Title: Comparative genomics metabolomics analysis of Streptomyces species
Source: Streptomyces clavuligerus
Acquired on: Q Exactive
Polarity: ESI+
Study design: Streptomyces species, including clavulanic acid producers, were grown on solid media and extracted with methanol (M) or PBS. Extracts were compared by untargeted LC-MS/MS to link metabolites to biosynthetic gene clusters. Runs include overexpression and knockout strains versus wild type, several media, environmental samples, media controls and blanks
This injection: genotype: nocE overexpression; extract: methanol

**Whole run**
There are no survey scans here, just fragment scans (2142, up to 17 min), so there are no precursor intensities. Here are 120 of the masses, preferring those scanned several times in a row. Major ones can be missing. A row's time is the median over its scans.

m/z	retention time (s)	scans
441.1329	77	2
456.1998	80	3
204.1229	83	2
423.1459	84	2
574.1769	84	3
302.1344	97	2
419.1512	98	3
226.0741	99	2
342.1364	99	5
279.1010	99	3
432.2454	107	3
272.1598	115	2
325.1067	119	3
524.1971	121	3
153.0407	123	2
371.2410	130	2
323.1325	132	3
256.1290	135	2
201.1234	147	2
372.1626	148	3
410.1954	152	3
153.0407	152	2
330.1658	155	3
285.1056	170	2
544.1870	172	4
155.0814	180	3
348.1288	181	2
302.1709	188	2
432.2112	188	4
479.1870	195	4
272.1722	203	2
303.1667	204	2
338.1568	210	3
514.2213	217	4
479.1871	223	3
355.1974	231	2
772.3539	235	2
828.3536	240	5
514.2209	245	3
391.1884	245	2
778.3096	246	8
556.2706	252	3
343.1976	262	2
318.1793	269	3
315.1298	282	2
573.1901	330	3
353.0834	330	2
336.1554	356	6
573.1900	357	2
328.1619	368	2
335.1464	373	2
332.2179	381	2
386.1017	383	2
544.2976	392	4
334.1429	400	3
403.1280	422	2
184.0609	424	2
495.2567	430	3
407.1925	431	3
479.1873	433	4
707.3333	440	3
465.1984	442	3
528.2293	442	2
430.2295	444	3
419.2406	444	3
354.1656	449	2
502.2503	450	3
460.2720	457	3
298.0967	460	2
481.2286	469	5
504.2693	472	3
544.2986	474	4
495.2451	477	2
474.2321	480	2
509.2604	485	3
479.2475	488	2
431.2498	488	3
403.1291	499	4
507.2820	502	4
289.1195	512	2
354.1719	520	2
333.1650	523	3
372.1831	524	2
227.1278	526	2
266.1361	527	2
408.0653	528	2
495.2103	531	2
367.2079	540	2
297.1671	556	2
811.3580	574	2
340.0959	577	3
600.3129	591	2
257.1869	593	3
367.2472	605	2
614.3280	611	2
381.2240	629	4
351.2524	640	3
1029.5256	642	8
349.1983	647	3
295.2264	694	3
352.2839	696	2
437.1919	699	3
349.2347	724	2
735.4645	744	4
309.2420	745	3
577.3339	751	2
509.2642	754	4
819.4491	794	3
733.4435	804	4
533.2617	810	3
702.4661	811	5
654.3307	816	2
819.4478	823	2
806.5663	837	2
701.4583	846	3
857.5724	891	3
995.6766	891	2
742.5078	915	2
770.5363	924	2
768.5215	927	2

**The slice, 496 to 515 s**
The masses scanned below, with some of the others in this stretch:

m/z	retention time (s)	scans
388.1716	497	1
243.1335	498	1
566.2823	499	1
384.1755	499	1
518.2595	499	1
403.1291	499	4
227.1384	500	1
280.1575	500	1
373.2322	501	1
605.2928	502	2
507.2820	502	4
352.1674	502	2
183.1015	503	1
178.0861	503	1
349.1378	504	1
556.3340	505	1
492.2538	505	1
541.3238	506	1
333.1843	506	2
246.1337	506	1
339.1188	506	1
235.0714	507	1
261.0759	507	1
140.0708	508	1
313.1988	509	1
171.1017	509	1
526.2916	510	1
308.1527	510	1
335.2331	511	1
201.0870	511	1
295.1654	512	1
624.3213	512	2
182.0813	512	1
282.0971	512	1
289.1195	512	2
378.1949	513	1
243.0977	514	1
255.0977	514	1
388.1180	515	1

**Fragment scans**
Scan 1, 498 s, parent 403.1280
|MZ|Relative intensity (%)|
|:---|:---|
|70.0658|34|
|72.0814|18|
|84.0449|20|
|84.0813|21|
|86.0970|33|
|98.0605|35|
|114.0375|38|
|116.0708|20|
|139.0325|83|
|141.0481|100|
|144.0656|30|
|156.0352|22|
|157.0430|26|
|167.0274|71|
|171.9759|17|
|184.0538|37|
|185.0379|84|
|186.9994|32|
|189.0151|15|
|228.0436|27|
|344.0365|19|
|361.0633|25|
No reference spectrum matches. Tentative formulas, best first: C15H23N4O7S+ 0.21. By mass alone: 144.0656 C6H10NO3+, 116.0708 C5H10NO2+, 98.0605 C5H8NO+, 86.0970 C5H12N+, 84.0813 C5H10N+, 84.0449 C4H6NO+, 72.0814 C4H10N+, 70.0658 C4H8N+.

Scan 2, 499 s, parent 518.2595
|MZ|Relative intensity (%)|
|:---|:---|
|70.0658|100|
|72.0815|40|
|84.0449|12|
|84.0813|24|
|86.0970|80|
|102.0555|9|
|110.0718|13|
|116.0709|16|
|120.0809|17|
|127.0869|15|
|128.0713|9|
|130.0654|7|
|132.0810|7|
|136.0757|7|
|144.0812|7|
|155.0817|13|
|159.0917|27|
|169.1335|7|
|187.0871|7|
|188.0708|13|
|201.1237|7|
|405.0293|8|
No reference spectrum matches. Formula: undetermined. By mass alone: 169.1335 C9H17N2O+, 159.0917 C10H11N2+, 155.0817 C7H11N2O2+, 144.0812 C10H10N+, 136.0757 C8H10NO+, 132.0810 C9H10N+, 130.0654 C9H8N+, 128.0713 C6H10NO2+, 127.0869 C6H11N2O+, 120.0809 C8H10N+, 116.0709 C5H10NO2+, 110.0718 C5H8N3+, 102.0555 C4H8NO2+, 86.0970 C5H12N+, 84.0813 C5H10N+, 84.0449 C4H6NO+, 72.0815 C4H10N+.

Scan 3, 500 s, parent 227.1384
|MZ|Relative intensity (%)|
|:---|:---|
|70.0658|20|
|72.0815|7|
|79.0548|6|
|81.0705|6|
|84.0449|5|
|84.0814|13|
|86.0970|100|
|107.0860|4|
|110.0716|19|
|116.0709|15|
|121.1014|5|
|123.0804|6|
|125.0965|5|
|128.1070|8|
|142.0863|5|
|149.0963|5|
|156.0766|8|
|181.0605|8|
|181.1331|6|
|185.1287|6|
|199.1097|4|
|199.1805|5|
Likely formula C11H18N2O3 ([M+H]+, ion C11H19N2O3+). Class: Carboxylic acids and derivatives. This scan alone may not settle the call.
Fragment ions: 70.0658 C4H8N+; 72.0815 C4H10N+; 79.0548 C6H7+; 81.0705 C6H9+; 84.0449 C4H6NO+; 84.0814 C5H10N+; 86.0970 C5H12N+; 107.0860 C8H11+; 116.0709 C5H10NO2+; 121.1014 C9H13+; 123.0804 C8H11O+; 125.0965 C8H13O+; 128.1070 C7H14NO+ (C4H5NO2 lost); 142.0863 C7H12NO2+ (C4H7NO lost); 149.0963 C10H13O+ (CH6N2O2 lost); 181.1331 C10H17N2O+ (CH2O2 lost); 185.1287 C9H17N2O2+ (C2H2O lost)
Chance of each structure for C11H18N2O3 [M+H]+: 0.07 cyclo(2-Hydroxy-Pro-Leu), CC(C)CC1NC(=O)C2(O)CCCN2C1=O; 0.04 CC(C)C(NC(=O)C1CCC=CN1)C(=O)O (in silico); 0.03 Staphyloamide A, CCC(C)C1NC(=O)C2(O)CCCN2C1=O; 0.86 none of these

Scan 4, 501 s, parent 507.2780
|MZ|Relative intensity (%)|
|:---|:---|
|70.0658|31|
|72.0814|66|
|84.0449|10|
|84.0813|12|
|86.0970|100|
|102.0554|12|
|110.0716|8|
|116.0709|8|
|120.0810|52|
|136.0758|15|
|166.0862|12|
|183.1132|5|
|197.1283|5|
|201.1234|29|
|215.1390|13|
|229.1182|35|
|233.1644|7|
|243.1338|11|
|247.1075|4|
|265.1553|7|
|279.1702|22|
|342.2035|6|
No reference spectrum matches. Formula: undetermined. By mass alone: 136.0758 C8H10NO+, 120.0810 C8H10N+, 116.0709 C5H10NO2+, 110.0716 C5H8N3+, 102.0554 C4H8NO2+, 86.0970 C5H12N+, 84.0813 C5H10N+, 84.0449 C4H6NO+, 72.0814 C4H10N+, 70.0658 C4H8N+.

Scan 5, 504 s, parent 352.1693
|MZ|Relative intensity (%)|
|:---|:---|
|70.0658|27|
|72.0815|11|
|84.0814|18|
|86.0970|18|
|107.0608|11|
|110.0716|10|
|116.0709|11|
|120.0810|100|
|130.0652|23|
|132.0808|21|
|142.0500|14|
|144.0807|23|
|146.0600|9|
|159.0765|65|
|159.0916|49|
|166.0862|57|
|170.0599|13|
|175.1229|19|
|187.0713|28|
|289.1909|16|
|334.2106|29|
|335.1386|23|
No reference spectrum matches. Formula: undetermined. By mass alone: 159.0916 C10H11N2+, 159.0765 C6H11N2O3+, 144.0807 C10H10N+, 142.0500 C6H8NO3+, 132.0808 C9H10N+, 130.0652 C9H8N+, 120.0810 C8H10N+, 116.0709 C5H10NO2+, 110.0716 C5H8N3+, 107.0608 C6H7N2+, 86.0970 C5H12N+, 84.0814 C5H10N+, 72.0815 C4H10N+.

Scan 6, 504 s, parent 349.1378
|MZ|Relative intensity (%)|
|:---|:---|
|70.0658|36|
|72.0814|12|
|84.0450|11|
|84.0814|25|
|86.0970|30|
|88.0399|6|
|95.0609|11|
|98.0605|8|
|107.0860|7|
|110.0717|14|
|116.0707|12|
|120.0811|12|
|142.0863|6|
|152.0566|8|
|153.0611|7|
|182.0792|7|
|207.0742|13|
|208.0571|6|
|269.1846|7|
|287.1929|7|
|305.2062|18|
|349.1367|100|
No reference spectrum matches. Formula: undetermined. By mass alone: 142.0863 C7H12NO2+, 120.0811 C8H10N+, 116.0707 C5H10NO2+, 110.0717 C5H8N3+, 107.0860 C8H11+, 98.0605 C5H8NO+, 95.0609 C5H7N2+, 88.0399 C3H6NO2+, 86.0970 C5H12N+, 84.0814 C5H10N+, 84.0450 C4H6NO+, 72.0814 C4H10N+, 70.0658 C4H8N+.

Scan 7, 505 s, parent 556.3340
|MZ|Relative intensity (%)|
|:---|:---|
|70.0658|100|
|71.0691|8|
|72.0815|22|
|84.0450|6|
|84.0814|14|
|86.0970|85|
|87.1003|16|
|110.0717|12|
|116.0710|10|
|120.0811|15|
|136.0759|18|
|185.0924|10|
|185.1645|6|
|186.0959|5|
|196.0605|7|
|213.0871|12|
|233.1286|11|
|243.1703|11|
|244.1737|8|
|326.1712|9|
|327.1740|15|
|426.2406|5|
Tentative composition C26H46N5O8+.
Fragment ions: 70.0658 C4H8N+; 72.0815 C4H10N+; 84.0450 C4H6NO+; 84.0814 C5H10N+; 86.0970 C5H12N+; 110.0717 C5H8N3+; 116.0710 C5H10NO2+; 120.0811 C8H10N+; 136.0759 C8H10NO+; 185.0924 C8H13N2O3+; 185.1645 C10H21N2O+; 196.0605 C9H10NO4+; 213.0871 C9H13N2O4+; 233.1286 C13H17N2O2+; 243.1703 C12H23N2O3+; 326.1712 C15H24N3O5+; 426.2406 C24H32N3O4+

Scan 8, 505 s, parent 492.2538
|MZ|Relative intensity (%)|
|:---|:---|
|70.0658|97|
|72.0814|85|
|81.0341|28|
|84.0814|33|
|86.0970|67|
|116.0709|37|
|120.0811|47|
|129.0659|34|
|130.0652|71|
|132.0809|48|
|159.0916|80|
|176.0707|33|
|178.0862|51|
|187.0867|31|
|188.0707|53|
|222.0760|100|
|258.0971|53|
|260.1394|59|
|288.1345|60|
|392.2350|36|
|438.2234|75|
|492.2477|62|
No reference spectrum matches. Formula: undetermined. Mass differences fit 3 H2O to 438.2234. By mass alone: 159.0916 C10H11N2+, 132.0809 C9H10N+, 130.0652 C9H8N+, 129.0659 C5H9N2O2+, 120.0811 C8H10N+, 116.0709 C5H10NO2+, 86.0970 C5H12N+, 84.0814 C5H10N+, 81.0341 C5H5O+, 72.0814 C4H10N+, 70.0658 C4H8N+.

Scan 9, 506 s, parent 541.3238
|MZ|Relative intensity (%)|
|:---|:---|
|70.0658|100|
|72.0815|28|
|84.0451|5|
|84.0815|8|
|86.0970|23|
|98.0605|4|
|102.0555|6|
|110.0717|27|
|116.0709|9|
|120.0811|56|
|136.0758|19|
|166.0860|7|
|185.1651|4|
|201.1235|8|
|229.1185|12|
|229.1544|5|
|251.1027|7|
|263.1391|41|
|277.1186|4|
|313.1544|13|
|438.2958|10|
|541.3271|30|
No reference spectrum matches. Formula: undetermined. By mass alone: 136.0758 C8H10NO+, 120.0811 C8H10N+, 116.0709 C5H10NO2+, 110.0717 C5H8N3+, 102.0555 C4H8NO2+, 86.0970 C5H12N+, 84.0815 C5H10N+, 84.0451 C4H6NO+, 72.0815 C4H10N+.

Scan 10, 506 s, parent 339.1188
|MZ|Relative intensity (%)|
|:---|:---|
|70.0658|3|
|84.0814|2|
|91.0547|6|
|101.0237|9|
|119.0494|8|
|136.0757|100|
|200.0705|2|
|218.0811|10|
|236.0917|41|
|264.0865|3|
Tentative composition C15H19N2O7+.
Fragment ions: 91.0547 C7H7+; 101.0237 C4H5O3+; 119.0494 C8H7O+; 136.0757 C8H10NO+; 218.0811 C12H12NO3+; 236.0917 C12H14NO4+

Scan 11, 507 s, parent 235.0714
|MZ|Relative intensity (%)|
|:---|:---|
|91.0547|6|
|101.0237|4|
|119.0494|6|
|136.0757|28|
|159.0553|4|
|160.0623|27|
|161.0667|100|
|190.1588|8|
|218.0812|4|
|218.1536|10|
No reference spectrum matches. Formula: undetermined. By mass alone: 160.0623 C7H6N5+, 136.0757 C8H10NO+, 91.0547 C7H7+.

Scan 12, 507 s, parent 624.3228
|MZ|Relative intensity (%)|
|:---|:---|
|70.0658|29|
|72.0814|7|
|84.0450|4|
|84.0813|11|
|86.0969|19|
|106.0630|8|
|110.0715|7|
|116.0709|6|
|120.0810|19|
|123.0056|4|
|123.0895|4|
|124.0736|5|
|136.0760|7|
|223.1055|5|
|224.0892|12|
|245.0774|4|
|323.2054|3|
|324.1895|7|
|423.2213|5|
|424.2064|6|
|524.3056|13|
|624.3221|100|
[M+Na]+ of C27H47N5O10; a weak lead is O=C1CCC(=O)N(O)CCCCCNC(=O)CCC(=O)N(O)CCCCCOC(=O)CCC(=O)N(O)CCCCCN1 or something close to it.
Fragment ions: 70.0658 C4H8N+; 72.0814 C4H10N+; 84.0450 C4H6NO+; 84.0813 C5H10N+; 86.0969 C5H12N+; 106.0630 C5H9NNa+; 110.0715 C5H8N3+; 116.0709 C5H10NO2+; 120.0810 C8H10N+; 123.0056 C4H4NaO3+; 123.0895 C5H12N2Na+; 124.0736 C5H11NNaO+; 136.0760 C8H10NO+; 223.1055 C9H16N2NaO3+; 224.0892 C9H15NNaO4+; 245.0774 C9H13N2O6+; 323.2054 C14H28N4NaO3+; 424.2064 C18H31N3NaO7+; 524.3056 C23H43N5NaO7+; 624.3221 precursor
Chance of each structure for C27H47N5O10 [M+Na]+: 0.41 O=C1CCC(=O)N(O)CCCCCNC(=O)CCC(=O)N(O)CCCCCOC(=O)CCC(=O)N(O)CCCCCN1; 0.59 none of these

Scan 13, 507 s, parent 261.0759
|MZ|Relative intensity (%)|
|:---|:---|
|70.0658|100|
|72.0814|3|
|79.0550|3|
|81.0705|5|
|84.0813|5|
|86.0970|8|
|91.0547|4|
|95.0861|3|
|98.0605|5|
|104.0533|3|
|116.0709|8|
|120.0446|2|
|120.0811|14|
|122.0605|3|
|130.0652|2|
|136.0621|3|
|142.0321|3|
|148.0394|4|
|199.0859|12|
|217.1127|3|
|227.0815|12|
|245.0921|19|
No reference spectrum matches. Formula: undetermined. By mass alone: 116.0709 C5H10NO2+, 98.0605 C5H8NO+, 86.0970 C5H12N+, 84.0813 C5H10N+, 70.0658 C4H8N+.

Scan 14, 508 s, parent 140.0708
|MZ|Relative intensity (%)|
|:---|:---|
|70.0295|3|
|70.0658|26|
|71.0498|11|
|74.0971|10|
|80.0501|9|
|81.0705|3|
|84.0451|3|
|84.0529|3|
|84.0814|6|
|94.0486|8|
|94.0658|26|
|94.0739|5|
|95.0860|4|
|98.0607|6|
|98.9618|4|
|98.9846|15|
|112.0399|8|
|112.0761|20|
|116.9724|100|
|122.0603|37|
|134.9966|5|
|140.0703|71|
Composition C7H10NO2+; not identified further.

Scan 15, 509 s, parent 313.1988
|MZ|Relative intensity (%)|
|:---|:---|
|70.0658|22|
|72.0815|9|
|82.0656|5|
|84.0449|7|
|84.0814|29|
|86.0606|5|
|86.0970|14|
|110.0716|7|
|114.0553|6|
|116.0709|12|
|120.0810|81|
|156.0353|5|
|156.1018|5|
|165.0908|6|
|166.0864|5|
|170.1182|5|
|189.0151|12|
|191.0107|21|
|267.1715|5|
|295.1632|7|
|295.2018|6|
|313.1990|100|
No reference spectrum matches. Formula: undetermined. By mass alone: 120.0810 C8H10N+, 110.0716 C5H8N3+, 86.0970 C5H12N+, 86.0606 C4H8NO+, 84.0814 C5H10N+, 84.0449 C4H6NO+, 82.0656 C5H8N+, 70.0658 C4H8N+.

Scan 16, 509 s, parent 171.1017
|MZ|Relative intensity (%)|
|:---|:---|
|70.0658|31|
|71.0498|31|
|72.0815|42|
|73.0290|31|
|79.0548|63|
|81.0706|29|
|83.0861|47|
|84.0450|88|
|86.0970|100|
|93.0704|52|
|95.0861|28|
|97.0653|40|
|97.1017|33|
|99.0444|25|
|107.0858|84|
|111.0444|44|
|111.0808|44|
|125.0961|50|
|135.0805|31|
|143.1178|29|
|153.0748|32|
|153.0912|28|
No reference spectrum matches. Formula: undetermined. Mass differences fit CH2O2 to 125.0961, C2H4O2 to 111.0808, CH2O2 + H2O to 107.0858, C2H2O3 to 97.1017. By mass alone: 125.0961 C8H13O+, 111.0808 C7H11O+, 111.0444 C6H7O2+, 107.0858 C8H11+, 99.0444 C5H7O2+, 97.1017 C7H13+, 97.0653 C6H9O+, 95.0861 C7H11+, 93.0704 C7H9+, 83.0861 C6H11+, 81.0706 C6H9+, 79.0548 C6H7+, 73.0290 C3H5O2+, 71.0498 C4H7O+.

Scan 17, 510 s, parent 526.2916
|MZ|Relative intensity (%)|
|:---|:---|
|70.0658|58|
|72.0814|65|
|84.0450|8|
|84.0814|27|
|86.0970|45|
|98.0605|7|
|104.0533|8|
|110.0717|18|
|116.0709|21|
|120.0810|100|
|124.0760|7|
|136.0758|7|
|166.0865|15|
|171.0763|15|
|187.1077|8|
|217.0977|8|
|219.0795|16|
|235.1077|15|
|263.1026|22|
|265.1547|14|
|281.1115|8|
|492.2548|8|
[M+H]+ of C30H35N7O2; best candidate, uncertain: Almonertinib, C=CC(=O)Nc1cc(Nc2nccc(-c3cn(C4CC4)c4ccccc34)n2)c(OC)cc1N(C)CCN(C)C.
Fragment ions: 70.0658 C4H8N+; 72.0814 C4H10N+; 84.0450 C4H6NO+; 84.0814 C5H10N+; 86.0970 C5H12N+; 98.0605 C5H8NO+; 110.0717 C5H8N3+; 116.0709 C5H10NO2+; 120.0810 C8H10N+; 124.0760 C7H10NO+; 136.0758 C8H10NO+; 166.0865 C9H12NO2+; 171.0763 C5H9N5O2+•; 217.0977 C12H13N2O2+; 219.0795 C14H9N3+•; 235.1077 C10H13N5O2+•; 265.1547 C12H19N5O2+•
Chance of each structure for C30H35N7O2 [M+H]+: 0.58 Almonertinib, C=CC(=O)Nc1cc(Nc2nccc(-c3cn(C4CC4)c4ccccc34)n2)c(OC)cc1N(C)CCN(C)C; 0.42 none of these

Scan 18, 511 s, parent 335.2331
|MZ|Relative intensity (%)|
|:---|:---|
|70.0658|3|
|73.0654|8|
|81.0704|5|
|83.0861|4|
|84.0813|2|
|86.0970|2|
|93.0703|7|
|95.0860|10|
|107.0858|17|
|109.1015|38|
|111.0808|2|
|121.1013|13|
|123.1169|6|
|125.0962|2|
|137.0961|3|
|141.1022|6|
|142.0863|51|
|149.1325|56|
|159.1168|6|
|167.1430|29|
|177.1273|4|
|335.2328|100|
Likely formula C19H30N2O3 ([M+H]+, ion C19H31N2O3+).
Fragment ions: 70.0658 C4H8N+; 73.0654 C4H9O+; 81.0704 C6H9+; 83.0861 C6H11+; 86.0970 C5H12N+; 93.0703 C7H9+; 95.0860 C7H11+; 107.0858 C8H11+; 109.1015 C8H13+; 121.1013 C9H13+; 123.1169 C9H15+; 125.0962 C8H13O+; 137.0961 C9H13O+; 141.1022 C7H13N2O+; 142.0863 C7H12NO2+; 149.1325 C11H17+; 159.1168 C12H15+; 167.1430 C11H19O+; 177.1273 C12H17O+; 335.2328 precursor

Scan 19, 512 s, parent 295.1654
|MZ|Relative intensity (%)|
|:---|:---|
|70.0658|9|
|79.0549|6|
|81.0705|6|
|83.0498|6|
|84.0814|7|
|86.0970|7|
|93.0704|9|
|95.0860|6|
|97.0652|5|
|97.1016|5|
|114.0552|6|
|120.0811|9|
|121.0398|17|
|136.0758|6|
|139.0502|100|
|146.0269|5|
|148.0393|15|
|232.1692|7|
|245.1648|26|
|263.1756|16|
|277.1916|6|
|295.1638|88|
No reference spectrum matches. Tentative formulas, best first: C15H23N2O4+ 0.40. By mass alone: 139.0502 C6H7N2O2+, 136.0758 C8H10NO+, 120.0811 C8H10N+, 114.0552 C5H8NO2+, 95.0860 C7H11+, 93.0704 C7H9+, 86.0970 C5H12N+, 84.0814 C5H10N+, 83.0498 C5H7O+, 81.0705 C6H9+, 79.0549 C6H7+, 70.0658 C4H8N+.

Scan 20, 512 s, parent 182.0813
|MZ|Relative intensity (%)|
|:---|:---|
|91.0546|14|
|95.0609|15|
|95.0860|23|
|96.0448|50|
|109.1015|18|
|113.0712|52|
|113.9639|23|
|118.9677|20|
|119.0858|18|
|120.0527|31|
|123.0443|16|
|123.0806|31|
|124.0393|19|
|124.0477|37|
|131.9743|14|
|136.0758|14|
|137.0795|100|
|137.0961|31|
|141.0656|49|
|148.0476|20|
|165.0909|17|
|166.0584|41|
Likely formula C9H11NO3 ([M+H]+, ion C9H12NO3+). Much of the strong signal is not assigned to this ion.

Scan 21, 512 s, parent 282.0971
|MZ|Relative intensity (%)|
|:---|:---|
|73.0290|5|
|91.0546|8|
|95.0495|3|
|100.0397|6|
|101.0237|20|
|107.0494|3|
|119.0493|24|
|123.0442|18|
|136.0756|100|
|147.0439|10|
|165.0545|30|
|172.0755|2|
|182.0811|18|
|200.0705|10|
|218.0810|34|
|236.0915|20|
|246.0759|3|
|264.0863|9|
Likely O=C(O)CCC(=O)NC(Cc1ccc(O)cc1)C(=O)O (C13H15NO6, [M+H]+). Class: Carboxylic acids and derivatives.
Fragment ions: 73.0290 C3H5O2+; 91.0546 C7H7+ benzyl/tropylium; 100.0397 C4H6NO2+; 101.0237 C4H5O3+; 119.0493 C8H7O+; 123.0442 C7H7O2+; 136.0756 C8H10NO+ tyrosine immonium; 147.0439 C9H7O2+; 165.0545 C9H9O3+; 182.0811 C9H12NO3+; 200.0705 C12H10NO2+; 218.0810 C12H12NO3+ (CH2O2 + H2O lost); 236.0915 C12H14NO4+ (CH2O2 lost); 264.0863 C13H14NO5+ (H2O lost)
Chance of each structure for C13H15NO6 [M+H]+: 0.74 O=C(O)CCC(=O)NC(Cc1ccc(O)cc1)C(=O)O; 0.26 none of these

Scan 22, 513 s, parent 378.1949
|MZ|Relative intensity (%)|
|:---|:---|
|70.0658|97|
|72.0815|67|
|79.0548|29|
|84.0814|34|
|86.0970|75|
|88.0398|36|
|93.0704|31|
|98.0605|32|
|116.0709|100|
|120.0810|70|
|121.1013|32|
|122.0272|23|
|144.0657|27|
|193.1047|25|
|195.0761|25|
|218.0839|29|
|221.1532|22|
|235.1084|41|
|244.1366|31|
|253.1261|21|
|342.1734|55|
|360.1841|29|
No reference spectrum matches. Formula: undetermined. By mass alone: 144.0657 C6H10NO3+, 121.1013 C9H13+, 120.0810 C8H10N+, 116.0709 C5H10NO2+, 98.0605 C5H8NO+, 93.0704 C7H9+, 88.0398 C3H6NO2+, 86.0970 C5H12N+, 84.0814 C5H10N+, 79.0548 C6H7+.

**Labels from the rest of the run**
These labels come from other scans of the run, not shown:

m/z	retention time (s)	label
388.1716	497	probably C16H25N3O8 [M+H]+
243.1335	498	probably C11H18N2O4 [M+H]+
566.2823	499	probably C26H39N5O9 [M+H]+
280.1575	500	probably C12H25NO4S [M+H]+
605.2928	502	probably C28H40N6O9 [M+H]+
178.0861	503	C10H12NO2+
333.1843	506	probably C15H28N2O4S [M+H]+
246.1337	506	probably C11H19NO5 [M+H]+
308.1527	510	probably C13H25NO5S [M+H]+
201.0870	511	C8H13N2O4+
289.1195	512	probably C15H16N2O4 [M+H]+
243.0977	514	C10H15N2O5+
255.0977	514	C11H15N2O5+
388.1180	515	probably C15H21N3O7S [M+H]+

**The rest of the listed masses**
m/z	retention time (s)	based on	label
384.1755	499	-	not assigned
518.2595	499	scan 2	not assigned
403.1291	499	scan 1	not assigned
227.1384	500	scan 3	probably C11H18N2O3 [M+H]+
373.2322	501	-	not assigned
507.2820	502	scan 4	not assigned
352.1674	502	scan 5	not assigned
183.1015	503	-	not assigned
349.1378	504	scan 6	not assigned
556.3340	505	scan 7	tentatively C26H46N5O8+
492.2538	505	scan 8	not assigned
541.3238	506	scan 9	not assigned
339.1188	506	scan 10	tentatively C15H19N2O7+
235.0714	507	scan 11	not assigned
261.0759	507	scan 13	not assigned
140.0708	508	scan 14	probably C7H10NO2+
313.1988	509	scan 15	not assigned
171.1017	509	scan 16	not assigned
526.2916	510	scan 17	tentatively Almonertinib, C30H35N7O2 [M+H]+
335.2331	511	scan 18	probably C19H30N2O3 [M+H]+
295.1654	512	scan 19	not assigned
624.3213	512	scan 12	tentatively O=C1CCC(=O)N(O)CCCCCNC(=O)CCC(=O)N(O)CCCCCOC(=O)CCC(=O)N(O)CCCCCN1 or an isomer, C27H47N5O10 [M+Na]+
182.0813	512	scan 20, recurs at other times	probably C9H11NO3 [M+H]+ (the spectrum may be mixed) (perhaps background, or a peak's tail)
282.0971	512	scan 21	likely O=C(O)CCC(=O)NC(Cc1ccc(O)cc1)C(=O)O, C13H15NO6 [M+H]+
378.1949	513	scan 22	not assigned